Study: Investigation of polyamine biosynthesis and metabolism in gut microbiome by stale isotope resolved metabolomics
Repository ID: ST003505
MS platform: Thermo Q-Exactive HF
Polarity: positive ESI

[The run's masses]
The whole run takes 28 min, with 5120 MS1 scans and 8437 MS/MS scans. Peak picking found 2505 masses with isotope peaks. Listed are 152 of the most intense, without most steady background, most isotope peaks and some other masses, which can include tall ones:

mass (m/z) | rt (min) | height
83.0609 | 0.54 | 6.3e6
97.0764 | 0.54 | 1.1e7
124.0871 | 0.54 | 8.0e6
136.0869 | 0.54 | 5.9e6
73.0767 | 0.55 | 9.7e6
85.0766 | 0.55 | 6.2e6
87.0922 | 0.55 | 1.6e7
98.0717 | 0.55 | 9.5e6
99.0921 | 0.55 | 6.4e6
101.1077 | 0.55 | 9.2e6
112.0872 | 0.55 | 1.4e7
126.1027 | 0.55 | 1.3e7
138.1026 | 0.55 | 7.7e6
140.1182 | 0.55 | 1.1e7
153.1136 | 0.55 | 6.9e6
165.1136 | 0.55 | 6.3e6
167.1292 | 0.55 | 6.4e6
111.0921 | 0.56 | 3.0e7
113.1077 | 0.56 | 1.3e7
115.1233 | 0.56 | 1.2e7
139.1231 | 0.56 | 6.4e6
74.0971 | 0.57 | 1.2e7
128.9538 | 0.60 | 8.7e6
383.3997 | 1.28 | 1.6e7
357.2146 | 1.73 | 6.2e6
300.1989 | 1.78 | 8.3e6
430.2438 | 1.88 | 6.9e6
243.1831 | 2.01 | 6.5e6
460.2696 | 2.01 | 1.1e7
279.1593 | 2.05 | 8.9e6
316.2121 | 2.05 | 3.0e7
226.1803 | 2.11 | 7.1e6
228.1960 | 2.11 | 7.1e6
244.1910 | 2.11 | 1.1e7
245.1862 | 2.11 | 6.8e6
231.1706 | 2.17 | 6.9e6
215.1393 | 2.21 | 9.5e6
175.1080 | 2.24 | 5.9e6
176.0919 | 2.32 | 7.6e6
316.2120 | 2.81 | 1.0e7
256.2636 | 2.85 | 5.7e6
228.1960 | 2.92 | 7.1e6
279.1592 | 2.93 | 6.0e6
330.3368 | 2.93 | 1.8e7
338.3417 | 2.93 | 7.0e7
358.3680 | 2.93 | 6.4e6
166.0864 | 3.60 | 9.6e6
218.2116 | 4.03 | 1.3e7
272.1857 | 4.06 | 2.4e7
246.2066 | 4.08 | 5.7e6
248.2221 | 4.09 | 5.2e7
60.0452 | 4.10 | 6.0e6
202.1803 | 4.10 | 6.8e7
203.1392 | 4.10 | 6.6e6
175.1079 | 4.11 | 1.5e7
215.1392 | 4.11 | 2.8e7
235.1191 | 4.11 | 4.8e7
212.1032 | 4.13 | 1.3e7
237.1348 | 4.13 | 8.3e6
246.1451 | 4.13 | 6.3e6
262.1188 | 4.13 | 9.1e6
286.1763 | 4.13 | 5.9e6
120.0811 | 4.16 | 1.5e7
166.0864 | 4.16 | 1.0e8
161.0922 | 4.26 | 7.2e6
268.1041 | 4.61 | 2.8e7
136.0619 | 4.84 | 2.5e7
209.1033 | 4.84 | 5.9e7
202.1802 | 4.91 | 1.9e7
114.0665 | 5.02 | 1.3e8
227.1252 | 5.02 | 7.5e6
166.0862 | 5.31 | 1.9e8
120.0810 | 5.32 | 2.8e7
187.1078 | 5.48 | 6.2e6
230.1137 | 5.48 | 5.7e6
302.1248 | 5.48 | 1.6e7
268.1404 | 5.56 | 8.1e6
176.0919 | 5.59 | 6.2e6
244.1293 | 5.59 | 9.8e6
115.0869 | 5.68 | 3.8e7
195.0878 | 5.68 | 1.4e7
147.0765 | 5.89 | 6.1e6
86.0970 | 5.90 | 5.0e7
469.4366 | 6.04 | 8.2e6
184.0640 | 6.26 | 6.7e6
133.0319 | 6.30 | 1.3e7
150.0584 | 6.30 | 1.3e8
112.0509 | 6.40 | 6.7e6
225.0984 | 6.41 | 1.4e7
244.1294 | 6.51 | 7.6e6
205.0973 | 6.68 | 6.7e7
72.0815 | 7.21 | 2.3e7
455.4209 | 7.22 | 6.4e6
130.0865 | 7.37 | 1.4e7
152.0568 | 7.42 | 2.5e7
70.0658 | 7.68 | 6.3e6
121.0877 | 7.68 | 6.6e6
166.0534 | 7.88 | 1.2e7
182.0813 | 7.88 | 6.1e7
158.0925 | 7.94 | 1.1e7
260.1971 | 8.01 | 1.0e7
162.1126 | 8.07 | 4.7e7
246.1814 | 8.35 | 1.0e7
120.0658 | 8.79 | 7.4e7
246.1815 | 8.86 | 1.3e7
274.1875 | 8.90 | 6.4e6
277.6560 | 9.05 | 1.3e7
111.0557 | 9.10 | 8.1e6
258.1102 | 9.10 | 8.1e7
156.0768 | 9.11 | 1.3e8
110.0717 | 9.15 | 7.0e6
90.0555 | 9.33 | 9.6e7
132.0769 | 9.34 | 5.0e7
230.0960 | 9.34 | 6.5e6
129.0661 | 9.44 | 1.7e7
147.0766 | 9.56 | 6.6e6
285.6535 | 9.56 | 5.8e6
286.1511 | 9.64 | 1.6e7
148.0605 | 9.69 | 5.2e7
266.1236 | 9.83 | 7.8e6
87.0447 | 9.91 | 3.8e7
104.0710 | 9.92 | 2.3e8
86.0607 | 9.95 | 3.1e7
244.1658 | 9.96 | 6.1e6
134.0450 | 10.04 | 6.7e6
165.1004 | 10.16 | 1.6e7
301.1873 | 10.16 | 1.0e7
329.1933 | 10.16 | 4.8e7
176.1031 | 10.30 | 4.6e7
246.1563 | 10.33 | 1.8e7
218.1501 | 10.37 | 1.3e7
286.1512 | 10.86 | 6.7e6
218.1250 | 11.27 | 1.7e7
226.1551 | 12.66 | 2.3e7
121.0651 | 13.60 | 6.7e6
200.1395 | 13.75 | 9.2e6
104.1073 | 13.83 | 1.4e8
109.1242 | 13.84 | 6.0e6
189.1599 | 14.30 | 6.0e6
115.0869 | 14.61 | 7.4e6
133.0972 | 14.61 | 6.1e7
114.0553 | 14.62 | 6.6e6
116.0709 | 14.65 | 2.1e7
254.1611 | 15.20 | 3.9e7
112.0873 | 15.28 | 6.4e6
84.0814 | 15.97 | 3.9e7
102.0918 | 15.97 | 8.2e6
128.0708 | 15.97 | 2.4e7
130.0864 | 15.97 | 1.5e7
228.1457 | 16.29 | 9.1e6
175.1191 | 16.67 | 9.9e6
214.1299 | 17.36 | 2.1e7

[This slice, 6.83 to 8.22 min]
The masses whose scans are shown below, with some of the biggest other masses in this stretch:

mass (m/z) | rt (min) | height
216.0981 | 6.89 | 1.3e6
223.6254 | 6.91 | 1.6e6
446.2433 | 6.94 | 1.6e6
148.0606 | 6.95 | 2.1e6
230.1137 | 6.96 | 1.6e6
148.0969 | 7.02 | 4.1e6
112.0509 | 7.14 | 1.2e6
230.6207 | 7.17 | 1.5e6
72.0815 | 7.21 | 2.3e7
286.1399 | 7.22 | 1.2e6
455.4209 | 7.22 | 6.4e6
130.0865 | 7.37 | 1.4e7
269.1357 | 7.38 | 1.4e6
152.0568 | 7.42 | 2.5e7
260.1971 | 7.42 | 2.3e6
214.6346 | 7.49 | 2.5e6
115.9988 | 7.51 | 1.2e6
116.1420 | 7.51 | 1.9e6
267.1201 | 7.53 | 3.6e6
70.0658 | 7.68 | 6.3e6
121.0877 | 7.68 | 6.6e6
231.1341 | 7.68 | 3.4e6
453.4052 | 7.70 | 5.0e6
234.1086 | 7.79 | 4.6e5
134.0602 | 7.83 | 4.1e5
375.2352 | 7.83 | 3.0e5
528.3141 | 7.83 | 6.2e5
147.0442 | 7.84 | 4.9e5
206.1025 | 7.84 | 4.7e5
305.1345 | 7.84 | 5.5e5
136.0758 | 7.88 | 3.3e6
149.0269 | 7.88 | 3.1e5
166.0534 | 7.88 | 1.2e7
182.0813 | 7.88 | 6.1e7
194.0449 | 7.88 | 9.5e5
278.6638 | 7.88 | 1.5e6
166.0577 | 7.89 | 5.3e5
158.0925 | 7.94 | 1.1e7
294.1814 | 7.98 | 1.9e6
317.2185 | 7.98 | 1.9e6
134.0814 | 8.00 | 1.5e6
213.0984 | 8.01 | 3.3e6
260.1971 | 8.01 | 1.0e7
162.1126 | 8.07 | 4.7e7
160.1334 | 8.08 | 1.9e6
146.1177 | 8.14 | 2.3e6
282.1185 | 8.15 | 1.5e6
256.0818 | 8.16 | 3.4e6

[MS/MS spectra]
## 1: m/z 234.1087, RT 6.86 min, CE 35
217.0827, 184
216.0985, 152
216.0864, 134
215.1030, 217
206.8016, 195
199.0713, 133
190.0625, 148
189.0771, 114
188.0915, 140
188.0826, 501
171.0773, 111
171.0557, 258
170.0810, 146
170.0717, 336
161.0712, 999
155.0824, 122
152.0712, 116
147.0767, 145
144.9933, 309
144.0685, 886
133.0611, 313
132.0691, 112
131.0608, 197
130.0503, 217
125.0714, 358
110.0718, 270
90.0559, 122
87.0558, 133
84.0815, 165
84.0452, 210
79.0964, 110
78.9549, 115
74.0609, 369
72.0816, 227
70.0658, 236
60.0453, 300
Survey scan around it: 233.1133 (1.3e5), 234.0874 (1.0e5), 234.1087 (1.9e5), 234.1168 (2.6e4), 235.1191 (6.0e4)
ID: Ion formula C8H16N3O5+; adduct and structure open. A better scan would help confirm this. The spectrum may be mixed.

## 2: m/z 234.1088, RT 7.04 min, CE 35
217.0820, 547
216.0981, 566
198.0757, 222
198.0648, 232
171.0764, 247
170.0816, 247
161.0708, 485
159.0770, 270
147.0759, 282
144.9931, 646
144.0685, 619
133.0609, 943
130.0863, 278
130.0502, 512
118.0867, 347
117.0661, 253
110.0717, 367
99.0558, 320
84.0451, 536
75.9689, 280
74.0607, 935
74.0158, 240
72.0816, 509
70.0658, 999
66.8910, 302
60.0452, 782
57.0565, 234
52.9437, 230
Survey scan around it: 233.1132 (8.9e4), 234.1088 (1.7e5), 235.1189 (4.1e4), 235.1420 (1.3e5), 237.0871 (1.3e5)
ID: Ion C8H16N3O5+, likely [M+H]+ of C8H15N3O5; structure open.
Possible structures for C8H15N3O5 [M+H]+ (probability): Thr-Asn, CC(O)C(N)C(=O)NC(CC(N)=O)C(=O)O, p=0.06; Thr-Gly-Gly, CC(O)C(N)C(=O)NCC(=O)NCC(=O)O, p=0.03; Ser-Gln, NC(=O)CCC(NC(=O)C(N)CO)C(=O)O, p=0.03; none of these, p=0.88
Peak formulas, by exact mass: m/z 217.0820 C8H13N2O5+ loss of NH3; m/z 216.0981 C8H14N3O4+ loss of H2O; m/z 198.0648 C8H10N2O4+•; m/z 171.0764 C7H11N2O3+ loss of CH5NO2; m/z 159.0770 C6H11N2O3+ loss of C2H5NO2; m/z 133.0609 C4H9N2O3+; m/z 130.0863 C6H12NO2+; m/z 130.0502 C5H8NO3+; m/z 118.0867 C5H12NO2+; m/z 117.0661 C4H9N2O2+; m/z 110.0717 C5H8N3+; m/z 99.0558 C4H7N2O+; m/z 84.0451 C4H6NO+; m/z 74.0607 C3H8NO+; m/z 72.0816 C4H10N+; m/z 70.0658 C4H8N+; m/z 60.0452 C2H6NO+

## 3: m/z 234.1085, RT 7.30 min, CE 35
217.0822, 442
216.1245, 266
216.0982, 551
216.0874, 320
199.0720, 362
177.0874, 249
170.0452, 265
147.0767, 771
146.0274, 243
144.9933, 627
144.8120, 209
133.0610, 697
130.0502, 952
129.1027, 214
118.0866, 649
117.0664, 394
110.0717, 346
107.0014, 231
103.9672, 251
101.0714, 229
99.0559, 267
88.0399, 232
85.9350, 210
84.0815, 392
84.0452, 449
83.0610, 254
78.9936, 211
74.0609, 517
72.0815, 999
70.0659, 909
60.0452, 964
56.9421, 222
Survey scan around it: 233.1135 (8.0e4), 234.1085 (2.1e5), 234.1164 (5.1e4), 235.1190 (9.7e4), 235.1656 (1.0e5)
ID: Ion C8H16N3O5+, likely [M+H]+ of C8H15N3O5; structure open.
Peak formulas, by exact mass: m/z 217.0822 C8H13N2O5+ loss of NH3; m/z 216.0982 C8H14N3O4+ loss of H2O; m/z 199.0720 C8H11N2O4+ loss of H2O + NH3; m/z 177.0874 C6H13N2O4+ loss of C2H3NO; m/z 170.0452 C7H8NO4+; m/z 147.0767 C5H11N2O3+ loss of C3H5NO2; m/z 133.0610 C4H9N2O3+; m/z 130.0502 C5H8NO3+; m/z 129.1027 C6H13N2O+; m/z 118.0866 C5H12NO2+; m/z 117.0664 C4H9N2O2+; m/z 110.0717 C5H8N3+; m/z 101.0714 C4H9N2O+; m/z 99.0559 C4H7N2O+; m/z 88.0399 C3H6NO2+; m/z 84.0815 C5H10N+; m/z 84.0452 C4H6NO+; m/z 83.0610 C4H7N2+; m/z 74.0609 C3H8NO+; m/z 72.0815 C4H10N+; m/z 70.0659 C4H8N+; m/z 60.0452 C2H6NO+

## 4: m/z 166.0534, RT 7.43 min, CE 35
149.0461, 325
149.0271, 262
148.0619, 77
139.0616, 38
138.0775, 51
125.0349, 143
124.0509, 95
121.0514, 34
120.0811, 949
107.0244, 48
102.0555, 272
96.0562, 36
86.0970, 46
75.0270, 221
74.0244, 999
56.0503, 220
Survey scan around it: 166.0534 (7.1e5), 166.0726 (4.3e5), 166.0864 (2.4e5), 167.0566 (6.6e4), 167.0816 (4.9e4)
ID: [M+H]+ of C5H11NO3S; best candidate, uncertain: Methionine sulfoxide, C[S+]([O-])CCC(N)C(=O)O.
Possible structures for C5H11NO3S [M+H]+ (probability): Methionine sulfoxide, C[S+]([O-])CCC(N)C(=O)O, p=0.51; none of these, p=0.49
Peak formulas, by exact mass: m/z 149.0271 C5H9O3S+ loss of NH3; m/z 102.0555 C4H8NO2+ loss of CH4OS; m/z 86.0970 C5H12N+ loss of SO3; m/z 74.0244 C2H4NO2+ loss of C3H8OS; m/z 56.0503 C3H6N+

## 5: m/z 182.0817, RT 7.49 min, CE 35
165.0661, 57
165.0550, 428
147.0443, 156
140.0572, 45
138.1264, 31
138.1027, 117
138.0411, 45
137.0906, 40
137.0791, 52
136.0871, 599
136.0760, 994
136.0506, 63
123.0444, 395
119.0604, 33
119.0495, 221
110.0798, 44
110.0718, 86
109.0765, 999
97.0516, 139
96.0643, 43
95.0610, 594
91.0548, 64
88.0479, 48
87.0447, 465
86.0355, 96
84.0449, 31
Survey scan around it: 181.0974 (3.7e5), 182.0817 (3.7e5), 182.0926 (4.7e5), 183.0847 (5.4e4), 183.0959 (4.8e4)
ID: Ion formula C9H12NO3+; adduct and structure open. The spectrum may be mixed.
Peak formulas, by exact mass: m/z 165.0550 C9H9O3+ loss of NH3; m/z 147.0443 C9H7O2+ loss of H2O + NH3; m/z 136.0760 C8H10NO+ loss of CH2O2; m/z 123.0444 C7H7O2+ loss of C2H5NO; m/z 119.0495 C8H7O+ loss of CH5NO2; m/z 91.0548 C7H7+ loss of C2H5NO3; m/z 87.0447 C4H7O2+ loss of C5H5NO

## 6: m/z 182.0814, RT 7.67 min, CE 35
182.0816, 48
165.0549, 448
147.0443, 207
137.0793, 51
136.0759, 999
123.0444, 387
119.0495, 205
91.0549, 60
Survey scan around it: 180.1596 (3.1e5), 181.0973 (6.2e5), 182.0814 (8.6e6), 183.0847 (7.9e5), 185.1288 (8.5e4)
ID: C9H11NO3, seen as [M+H]+. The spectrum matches Tyrosine, NC(Cc1ccc(O)cc1)C(=O)O (MSI level 2). A positional isomer or stereoisomer could give the same spectrum.
Peak formulas, by exact mass: m/z 182.0816 C9H12NO3+ (precursor); m/z 165.0549 C9H9O3+ loss of NH3; m/z 147.0443 C9H7O2+ loss of H2O + NH3; m/z 136.0759 C8H10NO+ loss of CH2O2; m/z 123.0444 C7H7O2+ loss of C2H5NO; m/z 119.0495 C8H7O+ loss of CH5NO2; m/z 91.0549 C7H7+ loss of C2H5NO3

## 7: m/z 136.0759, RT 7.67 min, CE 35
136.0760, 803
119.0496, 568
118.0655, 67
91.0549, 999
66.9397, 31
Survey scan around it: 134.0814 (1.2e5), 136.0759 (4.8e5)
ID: Elutes with scan 6, whose fragments include this mass, so it may be a piece broken off in the ion source. From this scan alone: Ion formula C8H10NO+; adduct and structure open. Possibly formed in the source.
Peak formulas, by exact mass: m/z 136.0760 C8H10NO+ (precursor); m/z 119.0496 C8H7O+ loss of NH3; m/z 118.0655 C8H8N+ loss of H2O; m/z 91.0549 C7H7+ loss of CH3NO

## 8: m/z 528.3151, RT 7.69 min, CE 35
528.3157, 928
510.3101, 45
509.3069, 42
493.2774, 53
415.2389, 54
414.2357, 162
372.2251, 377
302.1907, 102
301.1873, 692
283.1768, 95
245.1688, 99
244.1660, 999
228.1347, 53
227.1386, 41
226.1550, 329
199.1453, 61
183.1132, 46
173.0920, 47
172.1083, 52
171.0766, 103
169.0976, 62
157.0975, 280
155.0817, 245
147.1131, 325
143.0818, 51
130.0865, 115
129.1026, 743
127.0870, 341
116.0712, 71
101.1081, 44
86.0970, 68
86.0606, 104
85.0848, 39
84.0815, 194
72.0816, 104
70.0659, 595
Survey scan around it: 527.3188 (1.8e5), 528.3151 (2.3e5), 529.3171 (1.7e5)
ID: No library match. No confident formula. By mass alone: 172.1083 C7H14N3O2+, 171.0766 C7H11N2O3+, 169.0976 C8H13N2O2+, 157.0975 C7H13N2O2+, 155.0817 C7H11N2O2+, 147.1131 C6H15N2O2+, 143.0818 C6H11N2O2+, 130.0865 C6H12NO2+, 129.1026 C6H13N2O+, 127.0870 C6H11N2O+, 116.0712 C5H10NO2+, 86.0970 C5H12N+, 86.0606 C4H8NO+, 84.0815 C5H10N+, 72.0816 C4H10N+, 70.0659 C4H8N+. Possible markers: 84.0815 (lysine or pipecolate immonium), 70.0659 (proline immonium).

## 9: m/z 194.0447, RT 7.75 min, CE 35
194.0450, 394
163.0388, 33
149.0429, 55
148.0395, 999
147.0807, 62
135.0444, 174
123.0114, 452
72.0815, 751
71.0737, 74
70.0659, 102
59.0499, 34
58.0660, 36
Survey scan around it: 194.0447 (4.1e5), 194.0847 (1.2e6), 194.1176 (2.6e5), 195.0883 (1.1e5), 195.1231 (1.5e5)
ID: [M+H]+ of C9H7NO4; best candidate, uncertain: Dopachrome, O=C1C=C2CC(C(=O)O)NC2=CC1=O. The spectrum may be mixed.

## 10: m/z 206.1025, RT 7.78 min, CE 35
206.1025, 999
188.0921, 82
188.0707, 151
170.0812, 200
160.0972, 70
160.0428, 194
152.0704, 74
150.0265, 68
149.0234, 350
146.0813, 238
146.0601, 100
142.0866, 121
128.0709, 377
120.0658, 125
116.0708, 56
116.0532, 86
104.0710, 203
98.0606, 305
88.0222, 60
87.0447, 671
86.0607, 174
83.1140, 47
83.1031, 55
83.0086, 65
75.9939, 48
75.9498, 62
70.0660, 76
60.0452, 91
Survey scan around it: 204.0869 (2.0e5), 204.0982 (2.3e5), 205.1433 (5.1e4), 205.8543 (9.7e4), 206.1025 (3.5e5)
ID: Ion C8H16NO5+, likely [M+H]+ of C8H15NO5; structure open.
Peak formulas, by exact mass: m/z 206.1025 C8H16NO5+ (precursor); m/z 188.0921 C8H14NO4+ loss of H2O; m/z 170.0812 C8H12NO3+ loss of 2 H2O; m/z 160.0972 C7H14NO3+ loss of CH2O2; m/z 152.0704 C8H10NO2+ loss of 3 H2O; m/z 146.0813 C6H12NO3+ loss of C2H4O2; m/z 142.0866 C7H12NO2+ loss of CH2O2 + H2O; m/z 128.0709 C6H10NO2+ loss of C2H6O3; m/z 120.0658 C4H10NO3+ loss of C4H6O2; m/z 116.0708 C5H10NO2+ loss of C3H6O3; m/z 104.0710 C4H10NO2+; m/z 98.0606 C5H8NO+; m/z 87.0447 C4H7O2+; m/z 86.0607 C4H8NO+; m/z 70.0660 C4H8N+; m/z 60.0452 C2H6NO+

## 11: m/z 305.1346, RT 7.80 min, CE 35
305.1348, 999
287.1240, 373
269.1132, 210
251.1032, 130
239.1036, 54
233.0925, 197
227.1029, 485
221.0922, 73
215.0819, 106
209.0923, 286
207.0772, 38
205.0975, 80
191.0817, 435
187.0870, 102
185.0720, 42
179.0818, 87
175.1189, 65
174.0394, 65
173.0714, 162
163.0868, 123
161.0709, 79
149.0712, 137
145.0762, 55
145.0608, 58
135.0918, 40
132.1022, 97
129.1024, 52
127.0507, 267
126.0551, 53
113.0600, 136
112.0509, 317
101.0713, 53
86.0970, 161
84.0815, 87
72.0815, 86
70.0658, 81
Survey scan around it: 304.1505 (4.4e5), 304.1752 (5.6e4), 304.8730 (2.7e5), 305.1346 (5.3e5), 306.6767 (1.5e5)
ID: Ion C12H21N2O7+, likely [M+H]+ of C12H20N2O7; structure open.
Possible structures for C12H20N2O7 [M+H]+ (probability): OCC(O)C(O)Cc1cncc(C(O)C(O)C(O)CO)n1, p=0.06; Deoxyfructosazine, OCC(O)C(O)Cc1cnc(C(O)C(O)C(O)CO)cn1, p=0.05; none of these, p=0.89
Peak formulas, by exact mass: m/z 305.1348 C12H21N2O7+ (precursor); m/z 287.1240 C12H19N2O6+ loss of H2O; m/z 251.1032 C12H15N2O4+ loss of 3 H2O; m/z 239.1036 C11H15N2O4+; m/z 233.0925 C12H13N2O3+; m/z 227.1029 C10H15N2O4+ loss of C2H6O3; m/z 221.0922 C11H13N2O3+; m/z 215.0819 C12H11N2O2+; m/z 209.0923 C10H13N2O3+; m/z 207.0772 C10H11N2O3+; m/z 205.0975 C11H13N2O2+; m/z 191.0817 C10H11N2O2+; m/z 187.0870 C11H11N2O+; m/z 185.0720 C11H9N2O+; m/z 179.0818 C9H11N2O2+; m/z 173.0714 C10H9N2O+; m/z 163.0868 C9H11N2O+; m/z 161.0709 C9H9N2O+; m/z 149.0712 C8H9N2O+; m/z 145.0762 C9H9N2+; m/z 145.0608 C5H9N2O3+; m/z 135.0918 C8H11N2+; m/z 132.1022 C6H14NO2+; m/z 129.1024 C6H13N2O+; m/z 127.0507 C5H7N2O2+; m/z 126.0551 C6H8NO2+; m/z 113.0600 C6H9O2+; m/z 101.0713 C4H9N2O+; m/z 86.0970 C5H12N+; m/z 84.0815 C5H10N+; m/z 72.0815 C4H10N+; m/z 70.0658 C4H8N+

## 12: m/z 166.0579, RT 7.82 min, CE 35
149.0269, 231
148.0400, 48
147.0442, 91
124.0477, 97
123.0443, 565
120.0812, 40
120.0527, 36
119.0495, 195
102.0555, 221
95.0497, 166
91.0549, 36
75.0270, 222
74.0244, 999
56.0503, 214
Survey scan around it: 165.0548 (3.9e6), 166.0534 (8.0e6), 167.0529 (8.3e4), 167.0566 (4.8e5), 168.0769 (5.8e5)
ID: Ion formula C9H9O3+; adduct and structure open. The selected precursor is its M+1 isotope peak. The spectrum may be mixed.

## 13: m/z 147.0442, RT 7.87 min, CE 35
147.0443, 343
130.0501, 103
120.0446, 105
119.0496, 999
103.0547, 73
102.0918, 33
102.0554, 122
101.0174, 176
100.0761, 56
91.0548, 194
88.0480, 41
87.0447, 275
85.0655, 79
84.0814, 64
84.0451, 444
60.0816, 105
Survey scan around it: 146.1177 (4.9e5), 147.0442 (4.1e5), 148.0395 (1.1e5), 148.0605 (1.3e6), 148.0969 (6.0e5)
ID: This mass peaks at the same time as that of scan 6, which has this ion among its fragments, so it may be a piece broken off in the ion source. From this scan alone: Ion formula C9H7O2+; adduct and structure open. Possibly formed in the source.

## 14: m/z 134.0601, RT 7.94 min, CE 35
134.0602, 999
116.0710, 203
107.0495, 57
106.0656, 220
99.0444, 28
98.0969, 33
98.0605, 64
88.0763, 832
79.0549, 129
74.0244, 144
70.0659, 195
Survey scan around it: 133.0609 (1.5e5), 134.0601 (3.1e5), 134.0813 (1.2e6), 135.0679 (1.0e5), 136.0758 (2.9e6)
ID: Tentative composition C8H8NO+. The spectrum may be mixed.

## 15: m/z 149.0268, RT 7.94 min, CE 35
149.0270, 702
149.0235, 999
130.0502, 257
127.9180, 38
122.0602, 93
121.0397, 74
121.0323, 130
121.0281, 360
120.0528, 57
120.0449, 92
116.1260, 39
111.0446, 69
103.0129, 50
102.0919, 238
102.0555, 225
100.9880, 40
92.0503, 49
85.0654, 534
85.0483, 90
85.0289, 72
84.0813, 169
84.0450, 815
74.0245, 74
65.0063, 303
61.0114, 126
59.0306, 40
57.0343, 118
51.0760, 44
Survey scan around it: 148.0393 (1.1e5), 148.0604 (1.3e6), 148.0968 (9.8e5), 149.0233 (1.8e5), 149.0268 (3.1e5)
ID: This mass peaks at the same time as that of scan 4, and the two masses fit one molecule, C5H11NO3S, as [M+H]+ there and [M+H-NH3]+ here. From this scan alone: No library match. No confident formula. By mass alone: 85.0654 C5H9O+, 85.0289 C4H5O2+, 74.0245 C2H4NO2+. The spectrum may be mixed.

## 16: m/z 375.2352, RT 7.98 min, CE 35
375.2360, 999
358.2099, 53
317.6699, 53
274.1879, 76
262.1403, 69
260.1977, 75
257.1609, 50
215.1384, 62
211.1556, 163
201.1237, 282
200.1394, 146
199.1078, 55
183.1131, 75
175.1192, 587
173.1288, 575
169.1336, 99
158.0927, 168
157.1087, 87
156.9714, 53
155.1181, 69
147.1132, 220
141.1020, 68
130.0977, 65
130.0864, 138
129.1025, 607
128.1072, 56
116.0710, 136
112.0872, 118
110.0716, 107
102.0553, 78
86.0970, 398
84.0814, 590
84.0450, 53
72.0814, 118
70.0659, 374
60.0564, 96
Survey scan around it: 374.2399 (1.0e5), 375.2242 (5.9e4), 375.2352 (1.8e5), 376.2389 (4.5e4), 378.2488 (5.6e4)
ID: [M+H]+ of C15H30N6O5; a weak lead is threonylvalylarginine, CC(C)C(NC(=O)C(N)C(C)O)C(=O)NC(CCCN=C(N)N)C(=O)O or something close to it. Class: Polypeptides.
Possible structures for C15H30N6O5 [M+H]+ (probability): threonylvalylarginine, CC(C)C(NC(=O)C(N)C(C)O)C(=O)NC(CCCN=C(N)N)C(=O)O, p=0.39; none of these, p=0.61
Peak formulas, by exact mass: m/z 375.2360 C15H31N6O5+ (precursor); m/z 358.2099 C15H28N5O5+ loss of NH3; m/z 274.1879 C11H24N5O3+; m/z 262.1403 C10H20N3O5+; m/z 260.1977 C12H26N3O3+; m/z 257.1609 C11H21N4O3+; m/z 211.1556 C10H19N4O+; m/z 201.1237 C9H17N2O3+; m/z 200.1394 C9H18N3O2+; m/z 199.1078 C9H15N2O3+; m/z 183.1131 C9H15N2O2+; m/z 175.1192 C6H15N4O2+; m/z 173.1288 C8H17N2O2+; m/z 169.1336 C9H17N2O+; m/z 158.0927 C6H12N3O2+; m/z 157.1087 C6H13N4O+; m/z 155.1181 C8H15N2O+; m/z 147.1132 C6H15N2O2+; m/z 141.1020 C7H13N2O+; m/z 130.0977 C5H12N3O+; m/z 130.0864 C6H12NO2+; m/z 129.1025 C6H13N2O+; m/z 128.1072 C7H14NO+; m/z 116.0710 C5H10NO2+; m/z 112.0872 C5H10N3+; m/z 110.0716 C5H8N3+; m/z 102.0553 C4H8NO2+; m/z 86.0970 C5H12N+; m/z 84.0814 C5H10N+; m/z 84.0450 C4H6NO+; m/z 72.0814 C4H10N+; m/z 70.0659 C4H8N+

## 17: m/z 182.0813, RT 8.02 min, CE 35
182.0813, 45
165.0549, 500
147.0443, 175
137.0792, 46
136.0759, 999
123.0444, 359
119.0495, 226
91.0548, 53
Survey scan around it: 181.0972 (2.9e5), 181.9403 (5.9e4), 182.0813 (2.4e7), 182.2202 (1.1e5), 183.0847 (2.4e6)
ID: C9H11NO3, seen as [M+H]+. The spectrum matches Tyrosine, NC(Cc1ccc(O)cc1)C(=O)O (MSI level 2). Isomers are not excluded.
Peak formulas, by exact mass: m/z 182.0813 C9H12NO3+ (precursor); m/z 165.0549 C9H9O3+ loss of NH3; m/z 147.0443 C9H7O2+ loss of H2O + NH3; m/z 136.0759 C8H10NO+ loss of CH2O2; m/z 123.0444 C7H7O2+ loss of C2H5NO; m/z 119.0495 C8H7O+ loss of CH5NO2; m/z 91.0548 C7H7+ loss of C2H5NO3

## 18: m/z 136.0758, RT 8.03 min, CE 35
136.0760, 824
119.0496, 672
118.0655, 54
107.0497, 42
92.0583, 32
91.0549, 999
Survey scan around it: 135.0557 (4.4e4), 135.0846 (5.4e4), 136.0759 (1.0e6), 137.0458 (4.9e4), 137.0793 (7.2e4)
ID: This mass peaks at the same time as that of scan 6, whose fragments include this mass, so it may be a piece formed before the scan. From this scan alone: Ion formula C8H10NO+; adduct and structure open. Possibly formed in the source.
Peak formulas, by exact mass: m/z 136.0760 C8H10NO+ (precursor); m/z 119.0496 C8H7O+ loss of NH3; m/z 118.0655 C8H8N+ loss of H2O; m/z 107.0497 C7H7O+ loss of CH3N; m/z 91.0549 C7H7+ loss of CH3NO

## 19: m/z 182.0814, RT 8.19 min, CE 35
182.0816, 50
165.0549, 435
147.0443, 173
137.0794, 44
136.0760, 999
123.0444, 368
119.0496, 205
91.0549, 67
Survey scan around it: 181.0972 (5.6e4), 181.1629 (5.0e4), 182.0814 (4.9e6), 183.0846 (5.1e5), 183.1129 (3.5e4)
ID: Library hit: Tyrosine; C9H11NO3; [M+H]+; NC(Cc1ccc(O)cc1)C(=O)O. Stereochemistry is not determined.
Peak formulas, by exact mass: m/z 182.0816 C9H12NO3+ (precursor); m/z 165.0549 C9H9O3+ loss of NH3; m/z 147.0443 C9H7O2+ loss of H2O + NH3; m/z 136.0760 C8H10NO+ loss of CH2O2; m/z 123.0444 C7H7O2+ loss of C2H5NO; m/z 119.0496 C8H7O+ loss of CH5NO2; m/z 91.0549 C7H7+ loss of C2H5NO3

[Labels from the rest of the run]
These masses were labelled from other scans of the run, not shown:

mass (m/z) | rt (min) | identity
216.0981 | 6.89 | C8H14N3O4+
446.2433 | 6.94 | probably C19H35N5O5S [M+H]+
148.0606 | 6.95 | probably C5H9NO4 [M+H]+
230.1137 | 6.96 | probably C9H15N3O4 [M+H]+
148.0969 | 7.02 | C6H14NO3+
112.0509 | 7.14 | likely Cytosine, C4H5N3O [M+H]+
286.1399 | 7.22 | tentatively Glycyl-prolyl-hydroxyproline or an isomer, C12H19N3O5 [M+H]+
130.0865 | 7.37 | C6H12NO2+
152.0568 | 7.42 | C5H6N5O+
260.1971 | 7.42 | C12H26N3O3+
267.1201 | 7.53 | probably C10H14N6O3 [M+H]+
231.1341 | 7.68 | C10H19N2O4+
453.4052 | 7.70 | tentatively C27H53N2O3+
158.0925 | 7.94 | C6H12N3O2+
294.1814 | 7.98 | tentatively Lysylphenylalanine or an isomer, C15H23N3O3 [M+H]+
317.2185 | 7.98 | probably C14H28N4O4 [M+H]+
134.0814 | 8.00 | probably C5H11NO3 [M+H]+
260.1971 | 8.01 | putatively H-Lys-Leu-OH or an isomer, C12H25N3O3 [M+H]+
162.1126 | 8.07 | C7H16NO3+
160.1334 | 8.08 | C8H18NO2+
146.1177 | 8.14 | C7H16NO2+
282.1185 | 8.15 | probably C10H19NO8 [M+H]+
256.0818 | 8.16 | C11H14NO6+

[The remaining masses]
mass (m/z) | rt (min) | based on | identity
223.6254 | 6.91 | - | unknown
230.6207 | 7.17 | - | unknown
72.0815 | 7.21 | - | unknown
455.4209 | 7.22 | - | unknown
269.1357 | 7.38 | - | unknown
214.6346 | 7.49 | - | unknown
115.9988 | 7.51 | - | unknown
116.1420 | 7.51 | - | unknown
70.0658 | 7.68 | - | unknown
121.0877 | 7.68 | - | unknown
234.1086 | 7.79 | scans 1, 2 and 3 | probably C8H15N3O5 [M+H]+
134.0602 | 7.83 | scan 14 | tentatively C8H8NO+ (the spectrum may be mixed)
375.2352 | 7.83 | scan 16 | tentatively threonylvalylarginine or an isomer, C15H30N6O5 [M+H]+
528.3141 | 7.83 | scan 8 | unknown
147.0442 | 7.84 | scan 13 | probably C9H7O2+
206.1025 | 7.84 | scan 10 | probably C8H15NO5 [M+H]+
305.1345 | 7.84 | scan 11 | probably C12H20N2O7 [M+H]+
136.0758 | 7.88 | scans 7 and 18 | C8H10NO+
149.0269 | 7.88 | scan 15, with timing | probably [M+H-NH3]+ of the molecule that gives 166.0534 (tentatively Methionine sulfoxide)
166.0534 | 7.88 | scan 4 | tentatively Methionine sulfoxide, C5H11NO3S [M+H]+
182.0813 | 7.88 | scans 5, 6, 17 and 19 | putatively Tyrosine, C9H11NO3 [M+H]+
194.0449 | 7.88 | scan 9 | tentatively Dopachrome, C9H7NO4 [M+H]+ (the spectrum may be mixed)
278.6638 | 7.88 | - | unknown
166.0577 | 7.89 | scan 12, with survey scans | probably an isotope peak of 165.0548
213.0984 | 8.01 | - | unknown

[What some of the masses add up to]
- At 7.88 min, 2 masses probably come from one molecule, tentatively Methionine sulfoxide (C5H11NO3S): 166.0534 [M+H]+ and 149.0269 [M+H-NH3]+.